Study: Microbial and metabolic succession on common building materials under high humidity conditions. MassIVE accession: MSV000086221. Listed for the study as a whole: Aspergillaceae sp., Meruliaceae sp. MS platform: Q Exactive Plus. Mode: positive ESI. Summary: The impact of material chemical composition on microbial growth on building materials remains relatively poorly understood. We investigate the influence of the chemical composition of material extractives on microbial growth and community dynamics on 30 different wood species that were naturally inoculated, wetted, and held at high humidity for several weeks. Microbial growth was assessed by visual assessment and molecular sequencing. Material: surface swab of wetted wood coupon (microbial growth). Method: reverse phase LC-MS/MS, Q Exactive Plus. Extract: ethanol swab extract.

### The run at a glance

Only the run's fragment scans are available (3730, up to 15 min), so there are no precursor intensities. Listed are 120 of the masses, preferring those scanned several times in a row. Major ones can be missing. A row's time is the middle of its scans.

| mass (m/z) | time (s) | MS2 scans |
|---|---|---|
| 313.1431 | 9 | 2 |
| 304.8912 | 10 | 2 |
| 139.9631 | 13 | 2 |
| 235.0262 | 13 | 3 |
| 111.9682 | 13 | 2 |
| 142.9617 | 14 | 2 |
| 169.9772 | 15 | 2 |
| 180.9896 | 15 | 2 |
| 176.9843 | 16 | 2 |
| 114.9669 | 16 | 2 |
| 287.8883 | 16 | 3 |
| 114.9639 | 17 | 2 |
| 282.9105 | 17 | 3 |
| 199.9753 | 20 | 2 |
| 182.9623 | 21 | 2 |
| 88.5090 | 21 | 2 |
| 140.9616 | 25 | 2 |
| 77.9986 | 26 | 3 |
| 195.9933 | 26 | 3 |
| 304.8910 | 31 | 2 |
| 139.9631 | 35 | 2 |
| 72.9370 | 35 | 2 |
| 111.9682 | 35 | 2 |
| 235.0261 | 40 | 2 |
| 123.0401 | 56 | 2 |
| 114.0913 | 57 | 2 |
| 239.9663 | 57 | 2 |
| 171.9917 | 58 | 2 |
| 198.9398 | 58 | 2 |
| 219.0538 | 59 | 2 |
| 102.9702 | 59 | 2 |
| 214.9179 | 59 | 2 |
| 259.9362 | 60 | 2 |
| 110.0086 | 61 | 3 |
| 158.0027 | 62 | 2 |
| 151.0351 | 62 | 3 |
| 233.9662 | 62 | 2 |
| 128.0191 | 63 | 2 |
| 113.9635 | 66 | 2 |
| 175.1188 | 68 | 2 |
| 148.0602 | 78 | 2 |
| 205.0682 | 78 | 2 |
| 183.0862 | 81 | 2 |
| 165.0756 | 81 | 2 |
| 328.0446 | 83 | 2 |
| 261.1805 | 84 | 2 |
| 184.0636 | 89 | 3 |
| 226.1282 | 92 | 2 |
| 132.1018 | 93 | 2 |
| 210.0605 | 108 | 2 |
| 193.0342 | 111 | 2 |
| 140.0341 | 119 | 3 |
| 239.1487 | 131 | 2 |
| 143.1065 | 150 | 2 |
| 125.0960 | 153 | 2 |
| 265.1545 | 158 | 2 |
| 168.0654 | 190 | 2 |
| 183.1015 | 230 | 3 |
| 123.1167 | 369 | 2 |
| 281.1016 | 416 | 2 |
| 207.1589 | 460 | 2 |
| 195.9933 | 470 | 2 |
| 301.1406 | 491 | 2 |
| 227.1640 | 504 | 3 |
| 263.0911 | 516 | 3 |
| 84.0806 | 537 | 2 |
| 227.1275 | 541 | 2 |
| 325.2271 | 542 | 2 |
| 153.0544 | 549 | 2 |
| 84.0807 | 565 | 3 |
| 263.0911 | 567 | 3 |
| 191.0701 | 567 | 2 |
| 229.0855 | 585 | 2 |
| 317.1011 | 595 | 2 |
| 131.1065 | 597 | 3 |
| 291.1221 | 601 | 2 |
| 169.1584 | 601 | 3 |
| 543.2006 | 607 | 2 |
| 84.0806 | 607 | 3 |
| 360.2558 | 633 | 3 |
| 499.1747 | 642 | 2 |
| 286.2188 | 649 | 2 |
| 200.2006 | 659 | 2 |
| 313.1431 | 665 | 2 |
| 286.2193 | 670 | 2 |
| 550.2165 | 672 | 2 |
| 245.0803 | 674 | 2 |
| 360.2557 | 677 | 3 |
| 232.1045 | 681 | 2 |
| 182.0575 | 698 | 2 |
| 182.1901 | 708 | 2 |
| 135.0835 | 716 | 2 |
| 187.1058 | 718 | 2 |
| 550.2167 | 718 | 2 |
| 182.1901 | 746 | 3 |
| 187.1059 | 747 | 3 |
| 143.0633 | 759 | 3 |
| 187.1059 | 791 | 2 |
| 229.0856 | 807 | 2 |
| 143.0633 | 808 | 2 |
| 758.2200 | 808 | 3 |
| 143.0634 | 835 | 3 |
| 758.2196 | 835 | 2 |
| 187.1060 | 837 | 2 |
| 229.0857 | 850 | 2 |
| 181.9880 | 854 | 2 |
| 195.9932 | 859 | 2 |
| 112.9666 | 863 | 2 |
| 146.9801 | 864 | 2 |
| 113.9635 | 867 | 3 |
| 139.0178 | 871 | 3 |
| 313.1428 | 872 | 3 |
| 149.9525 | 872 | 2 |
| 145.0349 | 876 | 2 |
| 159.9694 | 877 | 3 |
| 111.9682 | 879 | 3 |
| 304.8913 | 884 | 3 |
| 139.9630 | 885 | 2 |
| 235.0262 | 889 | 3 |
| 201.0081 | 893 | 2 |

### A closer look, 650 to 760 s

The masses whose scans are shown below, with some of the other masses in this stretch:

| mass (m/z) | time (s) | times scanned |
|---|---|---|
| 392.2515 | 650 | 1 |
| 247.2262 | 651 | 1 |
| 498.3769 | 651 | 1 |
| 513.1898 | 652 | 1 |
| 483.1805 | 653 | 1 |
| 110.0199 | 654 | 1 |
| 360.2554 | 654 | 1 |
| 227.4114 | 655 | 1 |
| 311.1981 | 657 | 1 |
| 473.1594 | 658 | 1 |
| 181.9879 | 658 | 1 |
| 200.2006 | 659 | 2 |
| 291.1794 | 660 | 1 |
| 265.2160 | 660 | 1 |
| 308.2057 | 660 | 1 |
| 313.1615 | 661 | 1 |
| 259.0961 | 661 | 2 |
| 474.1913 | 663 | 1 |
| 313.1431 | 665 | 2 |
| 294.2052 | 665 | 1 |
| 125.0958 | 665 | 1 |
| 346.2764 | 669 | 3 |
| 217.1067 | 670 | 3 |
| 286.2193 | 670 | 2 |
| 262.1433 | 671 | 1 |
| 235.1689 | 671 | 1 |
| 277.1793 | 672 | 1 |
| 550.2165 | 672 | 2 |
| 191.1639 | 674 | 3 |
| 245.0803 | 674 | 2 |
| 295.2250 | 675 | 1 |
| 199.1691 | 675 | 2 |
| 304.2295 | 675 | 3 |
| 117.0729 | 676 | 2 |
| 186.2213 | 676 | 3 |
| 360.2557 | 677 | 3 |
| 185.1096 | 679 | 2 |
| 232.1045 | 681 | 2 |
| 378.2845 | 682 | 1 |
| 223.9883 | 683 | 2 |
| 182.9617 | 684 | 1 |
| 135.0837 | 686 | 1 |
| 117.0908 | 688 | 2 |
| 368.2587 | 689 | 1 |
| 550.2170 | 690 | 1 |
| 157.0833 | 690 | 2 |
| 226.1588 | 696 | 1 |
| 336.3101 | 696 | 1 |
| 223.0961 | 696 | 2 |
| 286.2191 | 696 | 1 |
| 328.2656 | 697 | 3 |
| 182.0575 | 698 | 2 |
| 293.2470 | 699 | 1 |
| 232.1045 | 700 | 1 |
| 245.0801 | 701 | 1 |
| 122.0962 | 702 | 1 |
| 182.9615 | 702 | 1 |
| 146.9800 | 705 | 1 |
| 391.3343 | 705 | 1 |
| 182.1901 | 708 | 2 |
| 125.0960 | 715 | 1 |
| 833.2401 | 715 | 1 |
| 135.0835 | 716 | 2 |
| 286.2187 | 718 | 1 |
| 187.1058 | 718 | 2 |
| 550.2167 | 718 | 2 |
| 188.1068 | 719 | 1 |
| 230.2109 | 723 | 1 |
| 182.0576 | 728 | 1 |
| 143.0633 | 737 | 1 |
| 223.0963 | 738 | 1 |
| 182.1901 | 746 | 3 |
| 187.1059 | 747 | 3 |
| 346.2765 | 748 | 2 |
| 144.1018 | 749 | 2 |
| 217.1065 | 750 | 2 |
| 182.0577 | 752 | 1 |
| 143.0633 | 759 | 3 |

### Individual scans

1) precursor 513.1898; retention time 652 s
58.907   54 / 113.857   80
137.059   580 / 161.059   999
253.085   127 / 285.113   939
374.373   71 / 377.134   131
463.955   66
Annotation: Ranked ion formulas (unconfirmed): C23H33N2O9S+, score 0.30. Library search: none.

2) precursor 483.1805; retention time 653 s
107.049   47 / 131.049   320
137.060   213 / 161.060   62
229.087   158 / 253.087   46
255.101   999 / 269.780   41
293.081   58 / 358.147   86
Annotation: C30H27O6+; most likely C30H26O6 as [M+H]+. No structure assigned.
Fragment ions:
  107.049 C7H7O+
  131.049 C9H7O+
  137.060 C8H9O2+
  161.060 C10H9O2+
  255.101 C16H15O3+
  293.081 C18H13O4+ (loss of C12H14O2)

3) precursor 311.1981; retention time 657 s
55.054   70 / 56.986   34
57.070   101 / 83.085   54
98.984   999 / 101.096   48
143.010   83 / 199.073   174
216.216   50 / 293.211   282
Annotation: Ion formula probably C19H28NaO2+. Another ion of the same compound would help confirm this.
Fragment ions:
  55.054 C4H7+
  57.070 C4H9+
  83.085 C6H11+
  101.096 C6H13O+
  143.010 C7H4NaO2+ (loss of C12H24)
  199.073 C11H12NaO2+ (loss of C8H16)

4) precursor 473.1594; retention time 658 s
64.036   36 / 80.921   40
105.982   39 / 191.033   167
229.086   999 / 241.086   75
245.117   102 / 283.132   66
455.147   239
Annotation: Ion formula probably C28H25O7+.
Fragment ions:
  229.086 C14H13O3+
  241.086 C15H13O3+
  245.117 C15H17O3+
  283.132 C18H19O3+ (loss of C10H6O4)
  455.147 C28H23O6+ (loss of H2O)
Ranked candidates for C28H24O7 [M+H]+:
  O=C(OCC12C=CC(OC(=O)c3ccccc3)C(O)C1Cc1cc(O)ccc1O2)c1ccccc1, p=6%
  CC1(C)C=Cc2c(ccc3c2OC(=O)C2C3C3c4c(ccc5ccc(=O)oc45)OC(C)(C)C23O)O1 (in silico), p=5%
  not listed, p=89%

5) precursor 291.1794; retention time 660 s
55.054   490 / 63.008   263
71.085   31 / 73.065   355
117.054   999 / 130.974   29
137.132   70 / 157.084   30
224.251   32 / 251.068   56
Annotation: C14H27O6+; most likely C14H26O6 as [M+H]+. No structure assigned.
Fragment ions:
  55.054 C4H7+
  63.008 CH3O3+
  73.065 C4H9O+
  117.054 C5H9O3+ (loss of C9H18O3)
  137.132 C10H17+ (loss of C4H10O6)
Ranked candidates for C14H26O6 [M+H]+:
  CC(OC(=O)OC(C)(C)C)C(C)OC(=O)OC(C)(C)C, p=8%
  CC(C)COC(=O)OC(C)C(C)OC(=O)OCC(C)C, p=4%
  butan-2-yl 3-butan-2-yloxycarbonyloxybutan-2-yl carbonate, CCC(C)OC(=O)OC(C)C(C)OC(=O)OC(C)CC, p=4%
  not listed, p=84%

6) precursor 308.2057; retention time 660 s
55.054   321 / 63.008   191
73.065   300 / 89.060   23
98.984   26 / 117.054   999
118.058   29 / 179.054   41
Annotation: Comes out with scan 5, and together they fit one molecule, C14H26O6, as [M+H]+ there and [M+NH4]+ here. So this ion is probably C14H30NO6+.
Fragment ions:
  55.054 C4H7+
  63.008 CH3O3+
  73.065 C4H9O+
  117.054 C5H9O3+ (loss of C9H21NO3)
  179.054 C6H11O6+ (loss of C8H19N)
Ranked candidates for C14H26O6 [M+NH4]+:
  CC(OC(=O)OC(C)(C)C)C(C)OC(=O)OC(C)(C)C, p=11%
  CC(C)(C)OC(=O)OCCCCOC(=O)OC(C)(C)C (in silico), p=8%
  butan-2-yl 3-butan-2-yloxycarbonyloxybutan-2-yl carbonate, CCC(C)OC(=O)OC(C)C(C)OC(=O)OC(C)CC, p=4%
  not listed, p=77%

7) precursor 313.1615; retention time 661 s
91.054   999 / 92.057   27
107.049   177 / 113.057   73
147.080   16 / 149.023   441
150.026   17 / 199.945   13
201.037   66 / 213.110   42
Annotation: Comes out with scan 5, and together they fit one molecule, C14H26O6, as [M+H]+ there and [M+Na]+ here. That would make the ion C14H26NaO6+.
Fragment ions:
  91.054 C7H7+
  107.049 C7H7O+
  113.057 C4H10NaO2+
  201.037 C6H10NaO6+ (loss of C8H16)
  213.110 C9H18NaO4+ (loss of C5H8O2)

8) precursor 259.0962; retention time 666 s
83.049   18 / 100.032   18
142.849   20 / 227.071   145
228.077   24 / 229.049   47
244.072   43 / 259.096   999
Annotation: Ion formula C15H15O4+; adduct and structure open.
Fragment ions:
  83.049 C5H7O+ (loss of C10H8O3)
  227.071 C14H11O3+ (loss of CH4O)
  229.049 C13H9O4+ (loss of C2H6)
  244.072 C14H12O4+•
  259.096 C15H15O4+ (precursor)

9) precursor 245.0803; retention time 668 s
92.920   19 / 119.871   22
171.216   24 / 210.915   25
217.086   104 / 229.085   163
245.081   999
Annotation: Ion formula probably C14H13O4+.

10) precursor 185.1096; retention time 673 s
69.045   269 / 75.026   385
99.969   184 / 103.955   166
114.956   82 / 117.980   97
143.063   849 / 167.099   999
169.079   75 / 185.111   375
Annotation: Losses from the precursor: H2O to 167.099, C3H6 to 143.063. Small ions: 69.045 C3H5N2+. Formula: undetermined. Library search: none.

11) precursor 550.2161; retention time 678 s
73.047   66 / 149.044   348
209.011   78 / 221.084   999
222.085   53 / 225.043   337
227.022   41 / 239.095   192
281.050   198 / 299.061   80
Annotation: Likely siloxane background ion.

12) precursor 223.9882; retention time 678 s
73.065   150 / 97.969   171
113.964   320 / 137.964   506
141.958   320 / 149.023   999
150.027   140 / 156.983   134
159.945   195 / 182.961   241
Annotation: Likely inorganic or metal-containing ion.

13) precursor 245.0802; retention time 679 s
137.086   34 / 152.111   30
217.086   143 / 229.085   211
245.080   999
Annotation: Ion formula probably C14H13O4+.

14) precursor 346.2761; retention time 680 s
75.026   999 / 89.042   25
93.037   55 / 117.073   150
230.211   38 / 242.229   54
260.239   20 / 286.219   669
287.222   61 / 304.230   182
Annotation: Losses from the precursor: C3H6 to 304.230. Ranked ion formulas (unconfirmed): C19H40NO2S+, score 0.75. If right, neutral C19H39NO2S, [M+H]+. Assuming C19H40NO2S+: assigned product ions: 304.230 C16H34NO2S+, 286.219 C16H32NOS+, 117.073 C6H13S+, 93.037 C3H9OS+, 75.026 C3H7S+. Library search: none.

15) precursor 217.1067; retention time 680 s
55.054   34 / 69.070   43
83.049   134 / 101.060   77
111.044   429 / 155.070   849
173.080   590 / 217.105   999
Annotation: Tentatively Lactone G (AA-DEG), O=C1CCCCC(=O)OCCOCCO1 or a related isomer (C10H16O5, [M+H]+).
Fragment ions:
  55.054 C4H7+ (loss of C6H10O5)
  69.070 C5H9+ (loss of C5H8O5)
  83.049 C5H7O+ (loss of C5H10O4)
  101.060 C5H9O2+ (loss of C5H8O3)
  111.044 C6H7O2+ (loss of C4H10O3)
  155.070 C8H11O3+ (loss of C2H6O2)
  173.080 C8H13O4+ (loss of C2H4O)
  217.105 C10H17O5+ (precursor)
Ranked candidates:
  Lactone G (AA-DEG), O=C1CCCCC(=O)OCCOCCO1 as [M+H]+, p=47%
  bis(2-hydroxyethyl) hexanedioate, O=C(CCCCC(=O)OCCO)OCCO as [M+H-H2O]+, p=7%
  6-[2-(2-hydroxyethoxy)ethoxy]-6-oxohexanoic acid, O=C(O)CCCCC(=O)OCCOCCO as [M+H-H2O]+, p=6%
  not listed, p=40%

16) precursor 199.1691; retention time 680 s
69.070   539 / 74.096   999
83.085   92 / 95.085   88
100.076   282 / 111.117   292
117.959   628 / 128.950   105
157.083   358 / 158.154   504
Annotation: C12H23O2+; most likely C12H22O2 as [M+H]+. No structure assigned. Some main peaks are unassigned, so the spectrum may be mixed.

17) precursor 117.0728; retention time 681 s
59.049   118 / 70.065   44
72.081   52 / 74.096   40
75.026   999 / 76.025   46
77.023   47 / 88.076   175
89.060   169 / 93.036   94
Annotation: Ion formula probably C6H13S+. Another ion of the same compound would help confirm this.
Fragment ions:
  75.026 C3H7S+ (loss of C3H6)

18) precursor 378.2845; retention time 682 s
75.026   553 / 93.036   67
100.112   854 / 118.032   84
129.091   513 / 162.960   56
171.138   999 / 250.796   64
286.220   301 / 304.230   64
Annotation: Ion formula probably C19H40NO6+.
Fragment ions:
  129.091 C7H13O2+
  171.138 C10H19O2+

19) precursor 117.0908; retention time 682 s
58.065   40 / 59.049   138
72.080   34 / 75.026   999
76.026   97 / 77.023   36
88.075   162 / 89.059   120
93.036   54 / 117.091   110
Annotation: Ion formula C6H13O2+; adduct and structure open. Another ion of the same compound would help confirm this. Some main peaks are unassigned, so the spectrum may be mixed.

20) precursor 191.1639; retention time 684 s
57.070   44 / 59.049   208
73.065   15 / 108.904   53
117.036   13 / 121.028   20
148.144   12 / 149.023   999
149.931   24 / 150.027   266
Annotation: C10H23O3+; most likely C10H22O3 as [M+H]+. No structure assigned. Some main peaks are unassigned, so the spectrum may be mixed.

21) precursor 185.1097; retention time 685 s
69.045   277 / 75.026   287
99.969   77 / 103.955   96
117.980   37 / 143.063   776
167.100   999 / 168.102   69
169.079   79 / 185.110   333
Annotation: Losses from the precursor: H2O to 167.100, C3H6 to 143.063. Small ions: 69.045 C3H5N2+. Formula: undetermined. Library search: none.

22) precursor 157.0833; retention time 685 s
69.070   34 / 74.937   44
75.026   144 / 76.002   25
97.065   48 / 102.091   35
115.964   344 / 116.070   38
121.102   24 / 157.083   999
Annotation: Small ions: 116.070 C5H10NO2+. Formula: undetermined. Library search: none.

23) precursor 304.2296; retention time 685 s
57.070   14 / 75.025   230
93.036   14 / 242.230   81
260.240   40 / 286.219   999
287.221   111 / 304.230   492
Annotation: Losses from the precursor: H2O to 286.219. Ranked ion formulas (unconfirmed): C16H34NO2S+, score 0.21. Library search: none.

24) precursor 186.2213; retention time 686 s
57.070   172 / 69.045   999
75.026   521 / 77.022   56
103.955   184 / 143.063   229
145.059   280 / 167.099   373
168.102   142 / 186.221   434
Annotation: Ion formula C12H28N+; adduct and structure open. May be an in-source fragment. Some main peaks are unassigned, so the spectrum may be mixed.

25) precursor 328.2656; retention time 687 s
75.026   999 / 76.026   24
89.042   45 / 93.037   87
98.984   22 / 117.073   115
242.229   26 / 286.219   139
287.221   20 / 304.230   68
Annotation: Losses from the precursor: C3H6 to 286.219. Ranked ion formulas (unconfirmed): C19H38NOS+, score 0.39. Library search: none.

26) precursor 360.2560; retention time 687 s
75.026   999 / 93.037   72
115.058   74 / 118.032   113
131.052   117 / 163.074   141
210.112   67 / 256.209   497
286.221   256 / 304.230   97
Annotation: Ranked ion formulas (unconfirmed): C19H38NO3S+, score 0.69. If right, neutral C19H37NO3S, [M+H]+. Assuming C19H38NO3S+: assigned product ions: 304.230 C16H34NO2S+, 256.209 C15H30NS+, 163.074 C10H11O2+, 131.052 C6H11OS+, 118.032 C4H8NOS+, 115.058 C6H11S+, 93.037 C3H9OS+, 75.026 C3H7S+. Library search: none.

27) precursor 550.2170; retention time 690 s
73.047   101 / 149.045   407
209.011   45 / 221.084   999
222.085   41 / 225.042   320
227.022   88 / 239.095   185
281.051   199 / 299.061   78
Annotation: Likely siloxane background ion.

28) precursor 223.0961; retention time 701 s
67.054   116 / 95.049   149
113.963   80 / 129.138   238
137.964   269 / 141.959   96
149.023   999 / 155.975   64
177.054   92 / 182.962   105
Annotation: Diethyl phthalate, CCOC(=O)c1ccccc1C(=O)OCC or a close isomer (C12H14O4, [M+H]+). Class: Benzene and substituted derivatives.
Fragment ions:
  67.054 C5H7+ (loss of C7H8O4)
  95.049 C6H7O+ (loss of C6H8O3)
  149.023 C8H5O3+ (loss of C4H10O)
  177.054 C10H9O3+ (loss of C2H6O)
Ranked candidates for C12H14O4 [M+H]+:
  Diethyl phthalate, CCOC(=O)c1ccccc1C(=O)OCC, p=47%
  not listed, p=53%

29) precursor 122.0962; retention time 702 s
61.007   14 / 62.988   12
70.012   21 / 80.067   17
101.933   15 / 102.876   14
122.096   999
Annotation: Ion formula probably C8H12N+.

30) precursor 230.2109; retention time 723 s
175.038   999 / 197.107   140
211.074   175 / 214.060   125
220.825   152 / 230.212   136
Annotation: Ion formula probably C13H28NO2+.

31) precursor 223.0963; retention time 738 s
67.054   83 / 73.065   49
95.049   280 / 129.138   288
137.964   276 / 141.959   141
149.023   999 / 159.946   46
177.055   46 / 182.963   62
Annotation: Diethyl phthalate, CCOC(=O)c1ccccc1C(=O)OCC or a close isomer (C12H14O4, [M+H]+). Class: Benzene and substituted derivatives.
Fragment ions:
  67.054 C5H7+ (loss of C7H8O4)
  73.065 C4H9O+ (loss of C8H6O3)
  95.049 C6H7O+ (loss of C6H8O3)
  149.023 C8H5O3+ (loss of C4H10O)
  177.055 C10H9O3+ (loss of C2H6O)
Ranked candidates for C12H14O4 [M+H]+:
  Diethyl phthalate, CCOC(=O)c1ccccc1C(=O)OCC, p=47%
  not listed, p=53%

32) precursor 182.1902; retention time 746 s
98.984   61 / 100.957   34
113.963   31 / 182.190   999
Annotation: Ion formula probably C12H24N+.

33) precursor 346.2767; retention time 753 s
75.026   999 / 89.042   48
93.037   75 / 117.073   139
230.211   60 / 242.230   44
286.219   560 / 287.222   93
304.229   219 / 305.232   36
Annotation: Losses from the precursor: C3H6 to 304.229. Ranked ion formulas (unconfirmed): C19H40NO2S+, score 0.22. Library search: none.

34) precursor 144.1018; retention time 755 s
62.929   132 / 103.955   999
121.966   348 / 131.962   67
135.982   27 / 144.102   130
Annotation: Ion formula probably C7H14NO2+. Some main peaks are unassigned, so the spectrum may be mixed.

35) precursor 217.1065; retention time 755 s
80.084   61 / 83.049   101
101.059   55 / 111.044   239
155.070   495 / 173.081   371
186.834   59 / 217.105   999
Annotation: Ranked ion formulas (unconfirmed): C10H17O5+, score 0.86. If right, neutral C10H16O5, [M+H]+. Assuming C10H17O5+: fragments: 173.081 C8H13O4+, 155.070 C8H11O3+, 111.044 C6H7O2+, 101.059 C5H9O2+, 83.049 C5H7O+. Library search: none.

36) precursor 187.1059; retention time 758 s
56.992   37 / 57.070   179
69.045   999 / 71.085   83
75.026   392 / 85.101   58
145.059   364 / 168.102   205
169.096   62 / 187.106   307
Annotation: Losses from the precursor: C3H6 to 145.059. Small ions: 85.101 C6H13+, 71.085 C5H11+, 69.045 C3H5N2+, 57.070 C4H9+. Formula: undetermined. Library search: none.

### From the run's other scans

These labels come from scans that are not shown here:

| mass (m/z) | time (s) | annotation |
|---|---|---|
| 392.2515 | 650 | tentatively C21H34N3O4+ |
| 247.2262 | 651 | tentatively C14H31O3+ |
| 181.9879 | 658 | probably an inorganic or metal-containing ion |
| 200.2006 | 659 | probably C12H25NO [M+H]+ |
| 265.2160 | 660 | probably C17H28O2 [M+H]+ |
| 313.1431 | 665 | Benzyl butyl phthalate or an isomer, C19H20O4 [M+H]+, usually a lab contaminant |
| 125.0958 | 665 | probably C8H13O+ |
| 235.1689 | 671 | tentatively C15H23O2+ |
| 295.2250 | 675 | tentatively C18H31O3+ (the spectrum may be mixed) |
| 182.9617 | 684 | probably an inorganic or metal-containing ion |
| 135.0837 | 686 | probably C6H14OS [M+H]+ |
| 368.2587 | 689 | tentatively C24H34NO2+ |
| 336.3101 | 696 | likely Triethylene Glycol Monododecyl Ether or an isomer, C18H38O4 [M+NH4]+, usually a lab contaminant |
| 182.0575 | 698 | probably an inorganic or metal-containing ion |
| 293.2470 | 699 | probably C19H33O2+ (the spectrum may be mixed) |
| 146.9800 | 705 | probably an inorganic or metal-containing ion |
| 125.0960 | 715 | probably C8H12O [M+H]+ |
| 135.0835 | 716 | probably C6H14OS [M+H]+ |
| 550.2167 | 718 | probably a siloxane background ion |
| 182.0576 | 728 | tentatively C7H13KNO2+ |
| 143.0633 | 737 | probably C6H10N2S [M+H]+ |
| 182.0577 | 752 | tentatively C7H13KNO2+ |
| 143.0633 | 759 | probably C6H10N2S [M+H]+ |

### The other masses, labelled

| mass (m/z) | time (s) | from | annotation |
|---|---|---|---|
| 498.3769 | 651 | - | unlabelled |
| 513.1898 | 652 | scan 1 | unlabelled |
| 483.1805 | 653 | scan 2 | probably C30H26O6 [M+H]+ |
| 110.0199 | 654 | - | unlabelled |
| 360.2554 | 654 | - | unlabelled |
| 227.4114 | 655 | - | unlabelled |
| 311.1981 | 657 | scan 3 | tentatively C19H28NaO2+ |
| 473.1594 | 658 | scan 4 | tentatively C28H25O7+ |
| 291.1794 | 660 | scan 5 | probably C14H26O6 [M+H]+ |
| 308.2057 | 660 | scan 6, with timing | probably [M+NH4]+ of the molecule that gives 291.1794 (C14H26O6) |
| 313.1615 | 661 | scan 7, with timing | probably [M+Na]+ of the molecule that gives 291.1794 (C14H26O6) |
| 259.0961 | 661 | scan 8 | C15H15O4+ |
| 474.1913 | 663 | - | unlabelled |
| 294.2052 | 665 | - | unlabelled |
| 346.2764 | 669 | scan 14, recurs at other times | unlabelled (perhaps background, or a peak's tail) |
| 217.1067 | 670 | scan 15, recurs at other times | tentatively Lactone G (AA-DEG) or an isomer, C10H16O5 [M+H]+, usually a lab contaminant (perhaps background, or a peak's tail) |
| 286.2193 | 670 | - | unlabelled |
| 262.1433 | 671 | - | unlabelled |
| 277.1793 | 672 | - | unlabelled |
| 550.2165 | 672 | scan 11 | probably a siloxane background ion |
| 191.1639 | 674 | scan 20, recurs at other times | probably C10H22O3 [M+H]+ (the spectrum may be mixed) (perhaps background, or a peak's tail) |
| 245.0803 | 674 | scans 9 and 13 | tentatively C14H13O4+ |
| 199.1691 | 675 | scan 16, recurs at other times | probably C12H22O2 [M+H]+ (the spectrum may be mixed) (perhaps background, or a peak's tail) |
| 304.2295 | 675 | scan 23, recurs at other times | unlabelled (perhaps background, or a peak's tail) |
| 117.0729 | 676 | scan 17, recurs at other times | tentatively C6H13S+ (perhaps background, or a peak's tail) |
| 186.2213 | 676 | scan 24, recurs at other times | probably C12H28N+ (the spectrum may be mixed) (perhaps background, or a peak's tail) |
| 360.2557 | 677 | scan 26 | unlabelled |
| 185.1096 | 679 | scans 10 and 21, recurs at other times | unlabelled (perhaps background, or a peak's tail) |
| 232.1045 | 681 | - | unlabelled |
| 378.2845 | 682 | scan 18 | tentatively C19H40NO6+ |
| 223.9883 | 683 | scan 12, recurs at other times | probably an inorganic or metal-containing ion (perhaps background, or a peak's tail) |
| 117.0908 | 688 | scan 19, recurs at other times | probably C6H13O2+ (the spectrum may be mixed) (perhaps background, or a peak's tail) |
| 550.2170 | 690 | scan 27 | probably a siloxane background ion |
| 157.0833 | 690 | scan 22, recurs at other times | unlabelled (perhaps background, or a peak's tail) |
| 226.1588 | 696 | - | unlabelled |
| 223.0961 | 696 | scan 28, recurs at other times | Diethyl phthalate or an isomer, C12H14O4 [M+H]+, usually a lab contaminant (perhaps background, or a peak's tail) |
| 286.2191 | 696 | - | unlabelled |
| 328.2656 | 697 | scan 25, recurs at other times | unlabelled (perhaps background, or a peak's tail) |
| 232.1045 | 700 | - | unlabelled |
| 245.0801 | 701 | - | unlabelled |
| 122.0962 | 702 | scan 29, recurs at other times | tentatively C8H12N+ (perhaps background, or a peak's tail) |
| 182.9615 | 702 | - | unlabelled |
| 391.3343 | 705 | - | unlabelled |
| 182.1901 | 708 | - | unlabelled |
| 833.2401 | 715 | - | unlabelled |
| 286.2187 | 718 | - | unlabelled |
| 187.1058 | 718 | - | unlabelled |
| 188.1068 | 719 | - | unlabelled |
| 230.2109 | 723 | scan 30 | tentatively C13H28NO2+ |
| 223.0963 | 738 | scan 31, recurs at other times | Diethyl phthalate or an isomer, C12H14O4 [M+H]+, usually a lab contaminant (perhaps background, or a peak's tail) |
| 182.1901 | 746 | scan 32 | tentatively C12H24N+ |
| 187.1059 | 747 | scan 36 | unlabelled |
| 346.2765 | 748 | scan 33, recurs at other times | unlabelled (perhaps background, or a peak's tail) |
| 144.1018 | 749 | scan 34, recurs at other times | tentatively C7H14NO2+ (the spectrum may be mixed) (perhaps background, or a peak's tail) |
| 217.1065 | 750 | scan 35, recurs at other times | unlabelled (perhaps background, or a peak's tail) |

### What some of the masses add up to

- At 660 s, 3 masses probably come from one molecule, C14H26O6: 291.1794 [M+H]+, 313.1615 [M+Na]+ and 308.2057 [M+NH4]+.